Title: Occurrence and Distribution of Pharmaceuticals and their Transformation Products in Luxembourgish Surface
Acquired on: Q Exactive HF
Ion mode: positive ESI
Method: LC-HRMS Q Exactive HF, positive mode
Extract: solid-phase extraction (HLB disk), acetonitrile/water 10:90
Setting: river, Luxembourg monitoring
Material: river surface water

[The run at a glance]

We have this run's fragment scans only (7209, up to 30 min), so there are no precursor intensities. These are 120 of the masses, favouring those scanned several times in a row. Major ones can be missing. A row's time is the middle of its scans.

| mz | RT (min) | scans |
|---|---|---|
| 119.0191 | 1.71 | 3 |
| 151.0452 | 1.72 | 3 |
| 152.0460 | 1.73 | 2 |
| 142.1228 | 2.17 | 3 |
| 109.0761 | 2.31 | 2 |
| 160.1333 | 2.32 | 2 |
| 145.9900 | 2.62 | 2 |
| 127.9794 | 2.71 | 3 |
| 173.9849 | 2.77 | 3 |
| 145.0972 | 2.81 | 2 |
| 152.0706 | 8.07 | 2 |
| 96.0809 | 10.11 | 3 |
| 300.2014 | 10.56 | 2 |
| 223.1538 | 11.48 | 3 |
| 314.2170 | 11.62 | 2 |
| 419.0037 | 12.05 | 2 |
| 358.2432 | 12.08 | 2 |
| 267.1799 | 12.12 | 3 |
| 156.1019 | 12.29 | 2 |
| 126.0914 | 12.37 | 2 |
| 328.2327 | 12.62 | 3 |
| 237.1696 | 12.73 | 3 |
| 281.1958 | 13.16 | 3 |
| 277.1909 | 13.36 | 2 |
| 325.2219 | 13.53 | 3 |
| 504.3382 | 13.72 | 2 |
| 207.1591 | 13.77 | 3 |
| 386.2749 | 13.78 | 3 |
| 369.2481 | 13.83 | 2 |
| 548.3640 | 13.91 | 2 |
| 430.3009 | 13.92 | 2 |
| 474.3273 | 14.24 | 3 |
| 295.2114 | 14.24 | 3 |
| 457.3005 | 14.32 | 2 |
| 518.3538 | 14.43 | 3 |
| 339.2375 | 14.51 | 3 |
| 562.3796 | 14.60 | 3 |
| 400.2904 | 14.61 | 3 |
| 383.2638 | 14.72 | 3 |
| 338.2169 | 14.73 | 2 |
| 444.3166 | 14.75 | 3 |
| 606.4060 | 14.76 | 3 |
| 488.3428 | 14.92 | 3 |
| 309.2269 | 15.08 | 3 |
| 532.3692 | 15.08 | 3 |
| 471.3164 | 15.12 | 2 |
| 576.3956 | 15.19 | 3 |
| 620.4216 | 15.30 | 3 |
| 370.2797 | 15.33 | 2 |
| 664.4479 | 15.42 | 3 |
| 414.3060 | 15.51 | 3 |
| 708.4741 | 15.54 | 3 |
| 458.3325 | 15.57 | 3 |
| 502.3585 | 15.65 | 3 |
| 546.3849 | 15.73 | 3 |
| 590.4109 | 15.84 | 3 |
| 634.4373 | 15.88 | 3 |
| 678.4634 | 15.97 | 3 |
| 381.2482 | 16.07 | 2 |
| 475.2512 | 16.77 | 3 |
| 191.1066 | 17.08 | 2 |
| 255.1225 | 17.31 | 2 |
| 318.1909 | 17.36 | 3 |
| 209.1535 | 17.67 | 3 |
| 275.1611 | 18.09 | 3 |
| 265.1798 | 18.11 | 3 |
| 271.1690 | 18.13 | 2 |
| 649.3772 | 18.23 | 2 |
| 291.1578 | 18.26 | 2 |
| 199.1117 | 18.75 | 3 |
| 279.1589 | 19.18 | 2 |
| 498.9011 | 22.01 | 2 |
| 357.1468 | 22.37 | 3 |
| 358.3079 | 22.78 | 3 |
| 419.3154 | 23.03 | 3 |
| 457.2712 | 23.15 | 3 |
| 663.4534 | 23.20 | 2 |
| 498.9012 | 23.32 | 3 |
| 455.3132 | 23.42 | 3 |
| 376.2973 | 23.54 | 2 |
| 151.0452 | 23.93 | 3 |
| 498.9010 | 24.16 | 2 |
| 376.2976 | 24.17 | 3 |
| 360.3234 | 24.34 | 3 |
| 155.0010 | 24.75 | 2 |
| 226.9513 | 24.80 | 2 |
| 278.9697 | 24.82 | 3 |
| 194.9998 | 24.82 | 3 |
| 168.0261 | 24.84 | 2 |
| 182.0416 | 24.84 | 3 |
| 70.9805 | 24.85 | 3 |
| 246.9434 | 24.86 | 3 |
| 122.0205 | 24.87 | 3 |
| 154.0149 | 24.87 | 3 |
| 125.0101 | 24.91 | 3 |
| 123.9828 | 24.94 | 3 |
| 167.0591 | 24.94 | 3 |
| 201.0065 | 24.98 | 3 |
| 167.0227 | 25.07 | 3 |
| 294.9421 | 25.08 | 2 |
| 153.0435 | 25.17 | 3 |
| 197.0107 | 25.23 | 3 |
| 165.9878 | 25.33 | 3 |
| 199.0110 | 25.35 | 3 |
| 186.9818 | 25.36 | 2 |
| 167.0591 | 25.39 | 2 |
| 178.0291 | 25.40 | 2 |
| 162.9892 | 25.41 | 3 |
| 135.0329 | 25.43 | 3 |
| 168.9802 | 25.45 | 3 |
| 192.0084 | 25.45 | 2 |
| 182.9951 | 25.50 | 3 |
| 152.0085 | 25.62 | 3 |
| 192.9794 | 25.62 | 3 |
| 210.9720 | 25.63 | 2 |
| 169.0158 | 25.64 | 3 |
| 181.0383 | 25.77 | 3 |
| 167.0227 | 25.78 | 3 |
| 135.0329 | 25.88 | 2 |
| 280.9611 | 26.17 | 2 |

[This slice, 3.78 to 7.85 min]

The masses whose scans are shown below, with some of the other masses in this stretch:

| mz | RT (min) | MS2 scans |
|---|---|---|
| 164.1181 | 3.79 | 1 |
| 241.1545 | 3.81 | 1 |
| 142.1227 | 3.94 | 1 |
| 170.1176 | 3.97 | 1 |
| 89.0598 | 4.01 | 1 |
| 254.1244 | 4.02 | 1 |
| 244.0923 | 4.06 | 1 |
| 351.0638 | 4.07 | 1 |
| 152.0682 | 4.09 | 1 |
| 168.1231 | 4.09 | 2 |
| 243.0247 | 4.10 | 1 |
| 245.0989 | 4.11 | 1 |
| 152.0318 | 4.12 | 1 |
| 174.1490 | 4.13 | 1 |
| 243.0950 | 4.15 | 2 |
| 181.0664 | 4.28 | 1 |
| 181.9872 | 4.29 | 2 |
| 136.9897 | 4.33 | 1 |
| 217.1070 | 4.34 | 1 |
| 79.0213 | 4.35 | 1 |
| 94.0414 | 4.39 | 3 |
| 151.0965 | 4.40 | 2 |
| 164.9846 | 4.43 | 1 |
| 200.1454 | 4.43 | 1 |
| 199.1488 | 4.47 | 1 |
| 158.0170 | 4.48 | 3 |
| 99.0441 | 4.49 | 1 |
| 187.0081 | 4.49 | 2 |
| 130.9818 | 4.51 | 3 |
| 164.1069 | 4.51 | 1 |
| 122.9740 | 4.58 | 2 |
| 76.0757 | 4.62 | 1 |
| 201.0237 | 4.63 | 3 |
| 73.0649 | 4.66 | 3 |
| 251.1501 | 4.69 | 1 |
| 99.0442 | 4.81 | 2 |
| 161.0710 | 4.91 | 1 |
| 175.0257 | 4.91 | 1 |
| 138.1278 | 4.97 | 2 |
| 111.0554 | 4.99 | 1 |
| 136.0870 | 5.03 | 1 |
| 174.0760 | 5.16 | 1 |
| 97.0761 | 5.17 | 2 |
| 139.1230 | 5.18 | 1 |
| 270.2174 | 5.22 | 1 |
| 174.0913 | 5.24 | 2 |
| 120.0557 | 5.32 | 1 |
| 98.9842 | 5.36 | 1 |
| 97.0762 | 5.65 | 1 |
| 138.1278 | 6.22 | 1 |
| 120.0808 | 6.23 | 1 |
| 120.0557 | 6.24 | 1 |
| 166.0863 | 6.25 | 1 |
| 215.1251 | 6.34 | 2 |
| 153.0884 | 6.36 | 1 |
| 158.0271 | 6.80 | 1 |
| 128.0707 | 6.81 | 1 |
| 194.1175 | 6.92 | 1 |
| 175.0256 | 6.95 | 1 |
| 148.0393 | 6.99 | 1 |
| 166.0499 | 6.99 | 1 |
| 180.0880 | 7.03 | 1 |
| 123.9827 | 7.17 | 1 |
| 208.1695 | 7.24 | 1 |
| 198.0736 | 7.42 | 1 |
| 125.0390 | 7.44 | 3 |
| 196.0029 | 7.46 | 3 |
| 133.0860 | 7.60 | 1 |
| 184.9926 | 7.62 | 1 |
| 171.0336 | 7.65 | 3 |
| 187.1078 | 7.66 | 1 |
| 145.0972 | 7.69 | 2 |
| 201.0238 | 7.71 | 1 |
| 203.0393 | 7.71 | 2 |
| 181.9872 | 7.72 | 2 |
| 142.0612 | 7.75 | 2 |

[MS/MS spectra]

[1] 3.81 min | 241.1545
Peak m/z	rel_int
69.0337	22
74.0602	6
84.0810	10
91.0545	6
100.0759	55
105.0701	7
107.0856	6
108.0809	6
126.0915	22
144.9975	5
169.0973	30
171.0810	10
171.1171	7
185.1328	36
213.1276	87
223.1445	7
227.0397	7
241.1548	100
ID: Ion formula probably C12H21N2O3+.
Annotated peaks: m/z 241.1548 C12H21N2O3+ (precursor); m/z 223.1445 C12H19N2O2+ (loss of H2O); m/z 169.0973 C8H13N2O2+ (loss of C4H8O); m/z 126.0915 C7H12NO+ (loss of C5H9NO2); m/z 108.0809 C7H10N+ (loss of C5H11NO3); m/z 107.0856 C8H11+ (loss of C4H10N2O3); m/z 105.0701 C8H9+ (loss of C4H12N2O3); m/z 100.0759 C5H10NO+ (loss of C7H11NO2); m/z 91.0545 C7H7+ (loss of C5H14N2O3); m/z 84.0810 C5H10N+ (loss of C7H11NO3); m/z 74.0602 C3H8NO+ (loss of C9H13NO2); m/z 69.0337 C4H5O+ (loss of C8H16N2O2)

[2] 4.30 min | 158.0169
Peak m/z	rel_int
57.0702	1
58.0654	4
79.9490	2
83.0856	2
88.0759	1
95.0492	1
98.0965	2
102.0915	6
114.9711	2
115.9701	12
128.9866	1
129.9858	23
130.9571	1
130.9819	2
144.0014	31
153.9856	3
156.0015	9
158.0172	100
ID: Reads as metal adduct ion.

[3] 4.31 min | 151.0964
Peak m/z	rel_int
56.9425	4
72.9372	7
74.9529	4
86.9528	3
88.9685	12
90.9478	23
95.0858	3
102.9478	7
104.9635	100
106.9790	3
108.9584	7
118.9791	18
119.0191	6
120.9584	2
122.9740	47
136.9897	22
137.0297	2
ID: Likely formula C6H14O4 ([M+H]+, ion C6H15O4+). Some main peaks are unassigned, so the spectrum may be mixed.

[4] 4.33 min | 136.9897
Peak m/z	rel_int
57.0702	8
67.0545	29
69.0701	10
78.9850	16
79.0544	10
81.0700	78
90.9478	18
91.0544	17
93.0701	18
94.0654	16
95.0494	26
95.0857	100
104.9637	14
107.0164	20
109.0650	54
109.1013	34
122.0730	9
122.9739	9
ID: Losses from the precursor: CH4O to 104.9637, C2H6O to 90.9478. No confident formula. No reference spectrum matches.

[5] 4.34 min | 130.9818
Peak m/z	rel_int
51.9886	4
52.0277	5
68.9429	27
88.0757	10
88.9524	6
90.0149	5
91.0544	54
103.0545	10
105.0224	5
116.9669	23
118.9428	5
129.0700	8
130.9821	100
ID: No confident formula. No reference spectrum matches.

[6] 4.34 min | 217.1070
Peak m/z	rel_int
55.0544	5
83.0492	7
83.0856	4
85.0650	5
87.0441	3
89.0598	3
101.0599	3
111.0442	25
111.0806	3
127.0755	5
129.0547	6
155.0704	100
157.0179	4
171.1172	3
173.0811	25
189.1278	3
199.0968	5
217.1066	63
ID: Tentatively Lactone G (AA-DEG), O=C1CCCCC(=O)OCCOCCO1 or a related isomer (C10H16O5, [M+H]+).
Annotated peaks: m/z 217.1066 C10H17O5+ (precursor); m/z 199.0968 C10H15O4+ (loss of H2O); m/z 173.0811 C8H13O4+ (loss of C2H4O); m/z 155.0704 C8H11O3+ (loss of C2H6O2); m/z 129.0547 C6H9O3+ (loss of C4H8O2); m/z 127.0755 C7H11O2+ (loss of C3H6O3); m/z 111.0442 C6H7O2+ (loss of C4H10O3); m/z 85.0650 C5H9O+ (loss of C5H8O4); m/z 83.0492 C5H7O+ (loss of C5H10O4); m/z 55.0544 C4H7+ (loss of C6H10O5)
Ranked candidates for C10H16O5 [M+H]+: Lactone G (AA-DEG), O=C1CCCCC(=O)OCCOCCO1: 0.46; not listed: 0.54

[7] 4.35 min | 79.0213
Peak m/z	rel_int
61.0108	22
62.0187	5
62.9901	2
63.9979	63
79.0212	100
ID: Dimethyl sulfoxide, C[S+](C)[O-]; C2H6OS, [M+H]+. No standard was run.
Annotated peaks: m/z 79.0212 C2H7OS+ (precursor); m/z 61.0108 C2H5S+ (loss of H2O)
Ranked candidates for C2H6OS [M+H]+: Dimethyl sulfoxide, C[S+](C)[O-]: 0.90; not listed: 0.10

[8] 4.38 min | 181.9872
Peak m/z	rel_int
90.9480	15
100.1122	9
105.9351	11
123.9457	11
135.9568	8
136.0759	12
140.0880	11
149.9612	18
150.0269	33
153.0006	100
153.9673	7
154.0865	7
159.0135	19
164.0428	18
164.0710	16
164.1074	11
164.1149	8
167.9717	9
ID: Reads as iron adduct ion (FeC3H10O5+). This scan alone may not settle the call.

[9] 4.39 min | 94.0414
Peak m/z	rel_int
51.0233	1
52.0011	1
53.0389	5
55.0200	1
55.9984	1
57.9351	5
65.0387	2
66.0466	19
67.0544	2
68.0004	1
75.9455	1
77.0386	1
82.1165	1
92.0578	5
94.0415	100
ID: Losses from the precursor: CO to 66.0466. Fragments with one fitting formula: 77.0386 C6H5+, 65.0387 C5H5+, 53.0389 C4H5+, 51.0233 C4H3+. No confident formula. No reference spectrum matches.

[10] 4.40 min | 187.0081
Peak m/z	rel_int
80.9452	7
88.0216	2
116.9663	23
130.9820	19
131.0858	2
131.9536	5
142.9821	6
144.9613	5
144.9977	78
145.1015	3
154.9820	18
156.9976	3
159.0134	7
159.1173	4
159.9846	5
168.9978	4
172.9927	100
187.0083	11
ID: Losses from the precursor: CH4O to 154.9820, C2H2O to 144.9977. No confident formula. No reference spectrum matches.

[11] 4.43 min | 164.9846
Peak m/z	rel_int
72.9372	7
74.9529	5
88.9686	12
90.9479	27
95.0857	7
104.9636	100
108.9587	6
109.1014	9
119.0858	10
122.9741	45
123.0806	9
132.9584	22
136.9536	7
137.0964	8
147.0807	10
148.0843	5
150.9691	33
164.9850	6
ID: Reads as iron adduct ion (FeC3H9O4+).

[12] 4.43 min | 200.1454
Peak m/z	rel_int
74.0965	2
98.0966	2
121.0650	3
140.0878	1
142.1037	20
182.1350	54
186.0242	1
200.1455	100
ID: Losses from the precursor: H2O to 182.1350. No confident formula. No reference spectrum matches.

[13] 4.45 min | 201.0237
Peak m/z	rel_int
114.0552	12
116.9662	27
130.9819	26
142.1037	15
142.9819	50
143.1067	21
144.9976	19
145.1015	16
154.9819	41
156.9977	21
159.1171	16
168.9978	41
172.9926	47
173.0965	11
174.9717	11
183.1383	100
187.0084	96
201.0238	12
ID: Losses from the precursor: C2H4 to 172.9926, CH4O to 168.9978, C2H6O to 154.9819. No confident formula. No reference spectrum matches.

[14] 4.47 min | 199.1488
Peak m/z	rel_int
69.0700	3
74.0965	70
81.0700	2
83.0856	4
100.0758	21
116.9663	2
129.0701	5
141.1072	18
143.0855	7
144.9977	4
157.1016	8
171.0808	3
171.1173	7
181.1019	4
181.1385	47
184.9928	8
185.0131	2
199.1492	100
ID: Ion formula probably C15H19+. The call may need more than this one scan.

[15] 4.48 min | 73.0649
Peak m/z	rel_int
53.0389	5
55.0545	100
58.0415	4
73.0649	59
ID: Likely formula C4H8O ([M+H]+, ion C4H9O+).
Annotated peaks: m/z 73.0649 C4H9O+ (precursor); m/z 55.0545 C4H7+ (loss of H2O)
Ranked candidates for C4H8O [M+H]+: Butanone, CCC(C)=O: 0.47; 2-methylpropanal, CC(C)C=O: 0.11; not listed: 0.42

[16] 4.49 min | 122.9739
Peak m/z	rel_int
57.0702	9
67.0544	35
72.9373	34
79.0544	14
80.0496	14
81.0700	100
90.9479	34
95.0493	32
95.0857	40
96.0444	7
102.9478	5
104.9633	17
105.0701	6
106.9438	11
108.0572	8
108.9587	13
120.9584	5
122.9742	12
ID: Losses from the precursor: H2O to 104.9633, CH4O to 90.9479. No confident formula. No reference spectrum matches.

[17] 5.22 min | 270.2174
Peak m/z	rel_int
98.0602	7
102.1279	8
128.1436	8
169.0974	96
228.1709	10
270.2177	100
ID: Level 2: pramiracetam | C14H27N3O2 | [M+H]+ | CC(C)N(CCNC(=O)CN1CCCC1=O)C(C)C Stereochemistry is not determined.
Annotated peaks: m/z 270.2177 C14H28N3O2+ (precursor); m/z 228.1709 C11H22N3O2+ (loss of C3H6); m/z 169.0974 C8H13N2O2+ (piece *CCNC(=O)CN1CCCC1=O); m/z 128.1436 C8H18N+ (piece *CCN(C(C)C)C(C)C); m/z 102.1279 C6H16N+ (piece *N(C(C)C)C(C)C); m/z 98.0602 C5H8NO+ (piece *CN1CCCC1=O)

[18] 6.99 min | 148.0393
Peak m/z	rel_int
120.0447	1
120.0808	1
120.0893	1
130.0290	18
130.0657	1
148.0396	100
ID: Ion formula C8H6NO2+; adduct and structure open.
Annotated peaks: m/z 148.0396 C8H6NO2+ (precursor); m/z 120.0447 C7H6NO+ (loss of CO)

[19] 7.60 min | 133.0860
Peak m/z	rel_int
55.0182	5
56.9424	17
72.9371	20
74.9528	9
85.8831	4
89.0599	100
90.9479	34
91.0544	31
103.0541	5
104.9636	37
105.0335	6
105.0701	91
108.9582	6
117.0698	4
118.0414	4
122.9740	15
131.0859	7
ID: Fragments with one fitting formula: 89.0599 C4H9O2+. No confident formula. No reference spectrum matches.

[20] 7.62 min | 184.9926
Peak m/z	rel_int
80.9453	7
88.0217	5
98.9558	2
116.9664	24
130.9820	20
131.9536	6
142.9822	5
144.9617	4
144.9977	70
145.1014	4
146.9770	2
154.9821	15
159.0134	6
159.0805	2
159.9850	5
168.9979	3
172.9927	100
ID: Formula only (level 4): ion C6H8Cl2FO+; adduct uncertain.
Annotated peaks: m/z 154.9821 C5H6Cl2F+ (loss of CH2O); m/z 144.9617 C3H4Cl2FO+ (loss of C3H4); m/z 142.9822 C4H6Cl2F+ (loss of C2H2O); m/z 130.9820 C3H6Cl2F+ (loss of C3H2O); m/z 116.9664 C2H4Cl2F+ (loss of C4H4O)

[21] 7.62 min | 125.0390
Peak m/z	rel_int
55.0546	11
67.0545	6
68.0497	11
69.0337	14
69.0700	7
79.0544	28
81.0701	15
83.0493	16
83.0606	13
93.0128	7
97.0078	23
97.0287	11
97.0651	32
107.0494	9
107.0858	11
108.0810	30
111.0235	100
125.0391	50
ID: Losses from the precursor: C2H4 to 97.0078. No confident formula. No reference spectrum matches.

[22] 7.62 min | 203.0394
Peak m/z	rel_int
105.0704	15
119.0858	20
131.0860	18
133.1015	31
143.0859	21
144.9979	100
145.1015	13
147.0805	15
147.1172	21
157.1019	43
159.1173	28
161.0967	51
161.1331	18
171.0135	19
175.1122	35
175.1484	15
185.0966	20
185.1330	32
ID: Losses from the precursor: CH4O to 171.0135. Fragments with one fitting formula: 105.0704 C8H9+. No confident formula. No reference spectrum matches.

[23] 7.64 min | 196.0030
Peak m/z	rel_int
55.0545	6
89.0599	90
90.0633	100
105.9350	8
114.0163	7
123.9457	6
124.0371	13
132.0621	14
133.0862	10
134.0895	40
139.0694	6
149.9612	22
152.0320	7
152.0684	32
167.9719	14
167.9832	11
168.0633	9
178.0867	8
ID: Reads as iron adduct ion (FeC4H12O5+). This scan alone may not settle the call.

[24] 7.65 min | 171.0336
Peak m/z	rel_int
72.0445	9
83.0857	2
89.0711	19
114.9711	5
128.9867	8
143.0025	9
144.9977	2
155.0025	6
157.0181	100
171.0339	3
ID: Reads as calcium adduct ion (CaC7H10NNa+).

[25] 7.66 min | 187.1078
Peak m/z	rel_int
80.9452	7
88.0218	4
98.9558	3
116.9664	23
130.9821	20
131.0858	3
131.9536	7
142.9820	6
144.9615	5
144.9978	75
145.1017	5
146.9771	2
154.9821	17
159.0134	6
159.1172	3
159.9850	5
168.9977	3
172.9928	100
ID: Ion formula probably C8H15N2O3+. Another ion of the same compound would help confirm this. Some main peaks are unassigned, so the spectrum may be mixed.

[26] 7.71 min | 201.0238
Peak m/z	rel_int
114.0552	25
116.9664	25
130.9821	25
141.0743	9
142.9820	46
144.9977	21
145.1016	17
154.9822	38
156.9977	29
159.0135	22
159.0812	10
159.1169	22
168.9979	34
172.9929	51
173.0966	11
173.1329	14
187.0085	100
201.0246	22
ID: Losses from the precursor: C2H4 to 172.9929, CH4O to 168.9979, C2H2O to 159.0135, C2H6O to 154.9822. No confident formula. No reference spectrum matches.

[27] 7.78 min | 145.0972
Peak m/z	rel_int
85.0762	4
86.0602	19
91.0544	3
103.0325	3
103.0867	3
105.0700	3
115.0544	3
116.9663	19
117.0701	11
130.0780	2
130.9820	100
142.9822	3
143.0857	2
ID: Likely formula C6H12N2O2 ([M+H]+, ion C6H13N2O2+).

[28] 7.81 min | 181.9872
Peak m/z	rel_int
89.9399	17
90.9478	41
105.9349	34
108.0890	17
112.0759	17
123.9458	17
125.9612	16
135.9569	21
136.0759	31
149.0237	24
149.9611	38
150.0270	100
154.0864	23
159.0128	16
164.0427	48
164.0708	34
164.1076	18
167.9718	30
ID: Reads as iron adduct ion (FeC3H10O5+).

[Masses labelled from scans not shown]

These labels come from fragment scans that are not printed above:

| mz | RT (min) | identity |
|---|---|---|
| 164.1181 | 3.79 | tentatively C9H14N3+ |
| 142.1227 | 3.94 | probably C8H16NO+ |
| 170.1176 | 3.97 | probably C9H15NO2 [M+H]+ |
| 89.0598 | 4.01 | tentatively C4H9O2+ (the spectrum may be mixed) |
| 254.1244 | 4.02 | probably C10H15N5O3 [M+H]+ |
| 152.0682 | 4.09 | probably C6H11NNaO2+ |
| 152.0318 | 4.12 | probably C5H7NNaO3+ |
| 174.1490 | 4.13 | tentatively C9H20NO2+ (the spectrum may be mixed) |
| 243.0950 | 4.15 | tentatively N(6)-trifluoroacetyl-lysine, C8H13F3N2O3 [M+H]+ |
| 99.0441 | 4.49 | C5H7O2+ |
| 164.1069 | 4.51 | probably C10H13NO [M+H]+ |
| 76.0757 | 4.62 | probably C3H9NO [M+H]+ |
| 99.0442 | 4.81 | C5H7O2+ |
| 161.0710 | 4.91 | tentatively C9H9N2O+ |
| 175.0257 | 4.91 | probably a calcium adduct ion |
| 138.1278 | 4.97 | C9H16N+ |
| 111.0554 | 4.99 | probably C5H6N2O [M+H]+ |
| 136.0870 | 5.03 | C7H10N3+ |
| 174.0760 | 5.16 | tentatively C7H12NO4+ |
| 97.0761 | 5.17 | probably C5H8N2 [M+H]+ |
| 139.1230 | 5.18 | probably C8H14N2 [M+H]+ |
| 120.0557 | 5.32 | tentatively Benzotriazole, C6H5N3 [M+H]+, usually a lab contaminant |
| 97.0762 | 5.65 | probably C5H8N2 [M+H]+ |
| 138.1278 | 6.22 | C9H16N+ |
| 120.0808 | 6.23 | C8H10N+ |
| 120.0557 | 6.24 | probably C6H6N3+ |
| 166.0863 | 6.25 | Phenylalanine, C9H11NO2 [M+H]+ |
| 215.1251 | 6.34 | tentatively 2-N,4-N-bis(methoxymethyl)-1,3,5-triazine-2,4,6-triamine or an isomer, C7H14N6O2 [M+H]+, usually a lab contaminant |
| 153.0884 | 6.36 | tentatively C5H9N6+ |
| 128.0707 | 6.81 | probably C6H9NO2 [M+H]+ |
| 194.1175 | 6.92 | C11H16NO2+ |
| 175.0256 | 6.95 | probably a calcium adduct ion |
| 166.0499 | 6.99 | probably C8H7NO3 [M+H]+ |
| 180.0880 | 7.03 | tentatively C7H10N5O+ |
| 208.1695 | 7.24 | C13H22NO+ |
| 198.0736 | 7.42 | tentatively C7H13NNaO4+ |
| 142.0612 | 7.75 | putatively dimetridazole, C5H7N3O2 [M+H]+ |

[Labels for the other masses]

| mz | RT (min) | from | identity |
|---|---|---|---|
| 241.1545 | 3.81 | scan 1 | tentatively C12H21N2O3+ |
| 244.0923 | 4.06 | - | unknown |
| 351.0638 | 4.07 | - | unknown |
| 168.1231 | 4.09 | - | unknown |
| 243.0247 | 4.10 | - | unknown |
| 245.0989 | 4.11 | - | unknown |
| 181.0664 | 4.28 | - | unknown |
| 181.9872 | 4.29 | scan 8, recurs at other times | probably an iron adduct ion (perhaps background, or a peak's tail) |
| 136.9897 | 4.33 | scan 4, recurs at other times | unknown (perhaps background, or a peak's tail) |
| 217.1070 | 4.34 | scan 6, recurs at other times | tentatively Lactone G (AA-DEG) or an isomer, C10H16O5 [M+H]+, usually a lab contaminant (perhaps background, or a peak's tail) |
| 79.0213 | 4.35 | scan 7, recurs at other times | Dimethyl sulfoxide, C2H6OS [M+H]+, usually a lab contaminant (perhaps background, or a peak's tail) |
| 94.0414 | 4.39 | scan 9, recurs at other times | unknown (perhaps background, or a peak's tail) |
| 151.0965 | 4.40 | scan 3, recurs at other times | probably C6H14O4 [M+H]+ (the spectrum may be mixed) (perhaps background, or a peak's tail) |
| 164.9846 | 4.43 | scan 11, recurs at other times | probably an iron adduct ion (perhaps background, or a peak's tail) |
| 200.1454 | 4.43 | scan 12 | unknown |
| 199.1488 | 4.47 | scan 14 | tentatively C15H19+ |
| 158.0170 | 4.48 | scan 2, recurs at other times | probably a metal adduct ion (perhaps background, or a peak's tail) |
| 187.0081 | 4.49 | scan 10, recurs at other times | unknown (perhaps background, or a peak's tail) |
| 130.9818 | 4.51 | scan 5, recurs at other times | unknown (perhaps background, or a peak's tail) |
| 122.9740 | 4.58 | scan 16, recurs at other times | unknown (perhaps background, or a peak's tail) |
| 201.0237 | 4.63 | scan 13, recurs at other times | unknown (perhaps background, or a peak's tail) |
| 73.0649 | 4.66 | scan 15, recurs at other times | probably C4H8O [M+H]+ (perhaps background, or a peak's tail) |
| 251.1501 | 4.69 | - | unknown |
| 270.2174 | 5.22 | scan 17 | putatively pramiracetam, C14H27N3O2 [M+H]+ |
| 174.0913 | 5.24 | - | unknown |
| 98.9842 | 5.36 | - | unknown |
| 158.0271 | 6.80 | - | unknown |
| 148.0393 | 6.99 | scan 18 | C8H6NO2+ |
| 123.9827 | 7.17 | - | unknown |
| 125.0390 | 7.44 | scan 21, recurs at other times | unknown (perhaps background, or a peak's tail) |
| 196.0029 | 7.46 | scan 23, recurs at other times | probably an iron adduct ion (perhaps background, or a peak's tail) |
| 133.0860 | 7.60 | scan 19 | unknown |
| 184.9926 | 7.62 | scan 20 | C6H8Cl2FO+ |
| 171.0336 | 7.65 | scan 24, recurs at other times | probably a calcium adduct ion (perhaps background, or a peak's tail) |
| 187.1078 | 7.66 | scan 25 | tentatively C8H15N2O3+ (the spectrum may be mixed) |
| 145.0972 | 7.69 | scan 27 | probably C6H12N2O2 [M+H]+ |
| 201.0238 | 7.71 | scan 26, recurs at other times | unknown (perhaps background, or a peak's tail) |
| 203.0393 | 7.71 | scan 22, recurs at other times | unknown (perhaps background, or a peak's tail) |
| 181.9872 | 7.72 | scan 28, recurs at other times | probably an iron adduct ion (perhaps background, or a peak's tail) |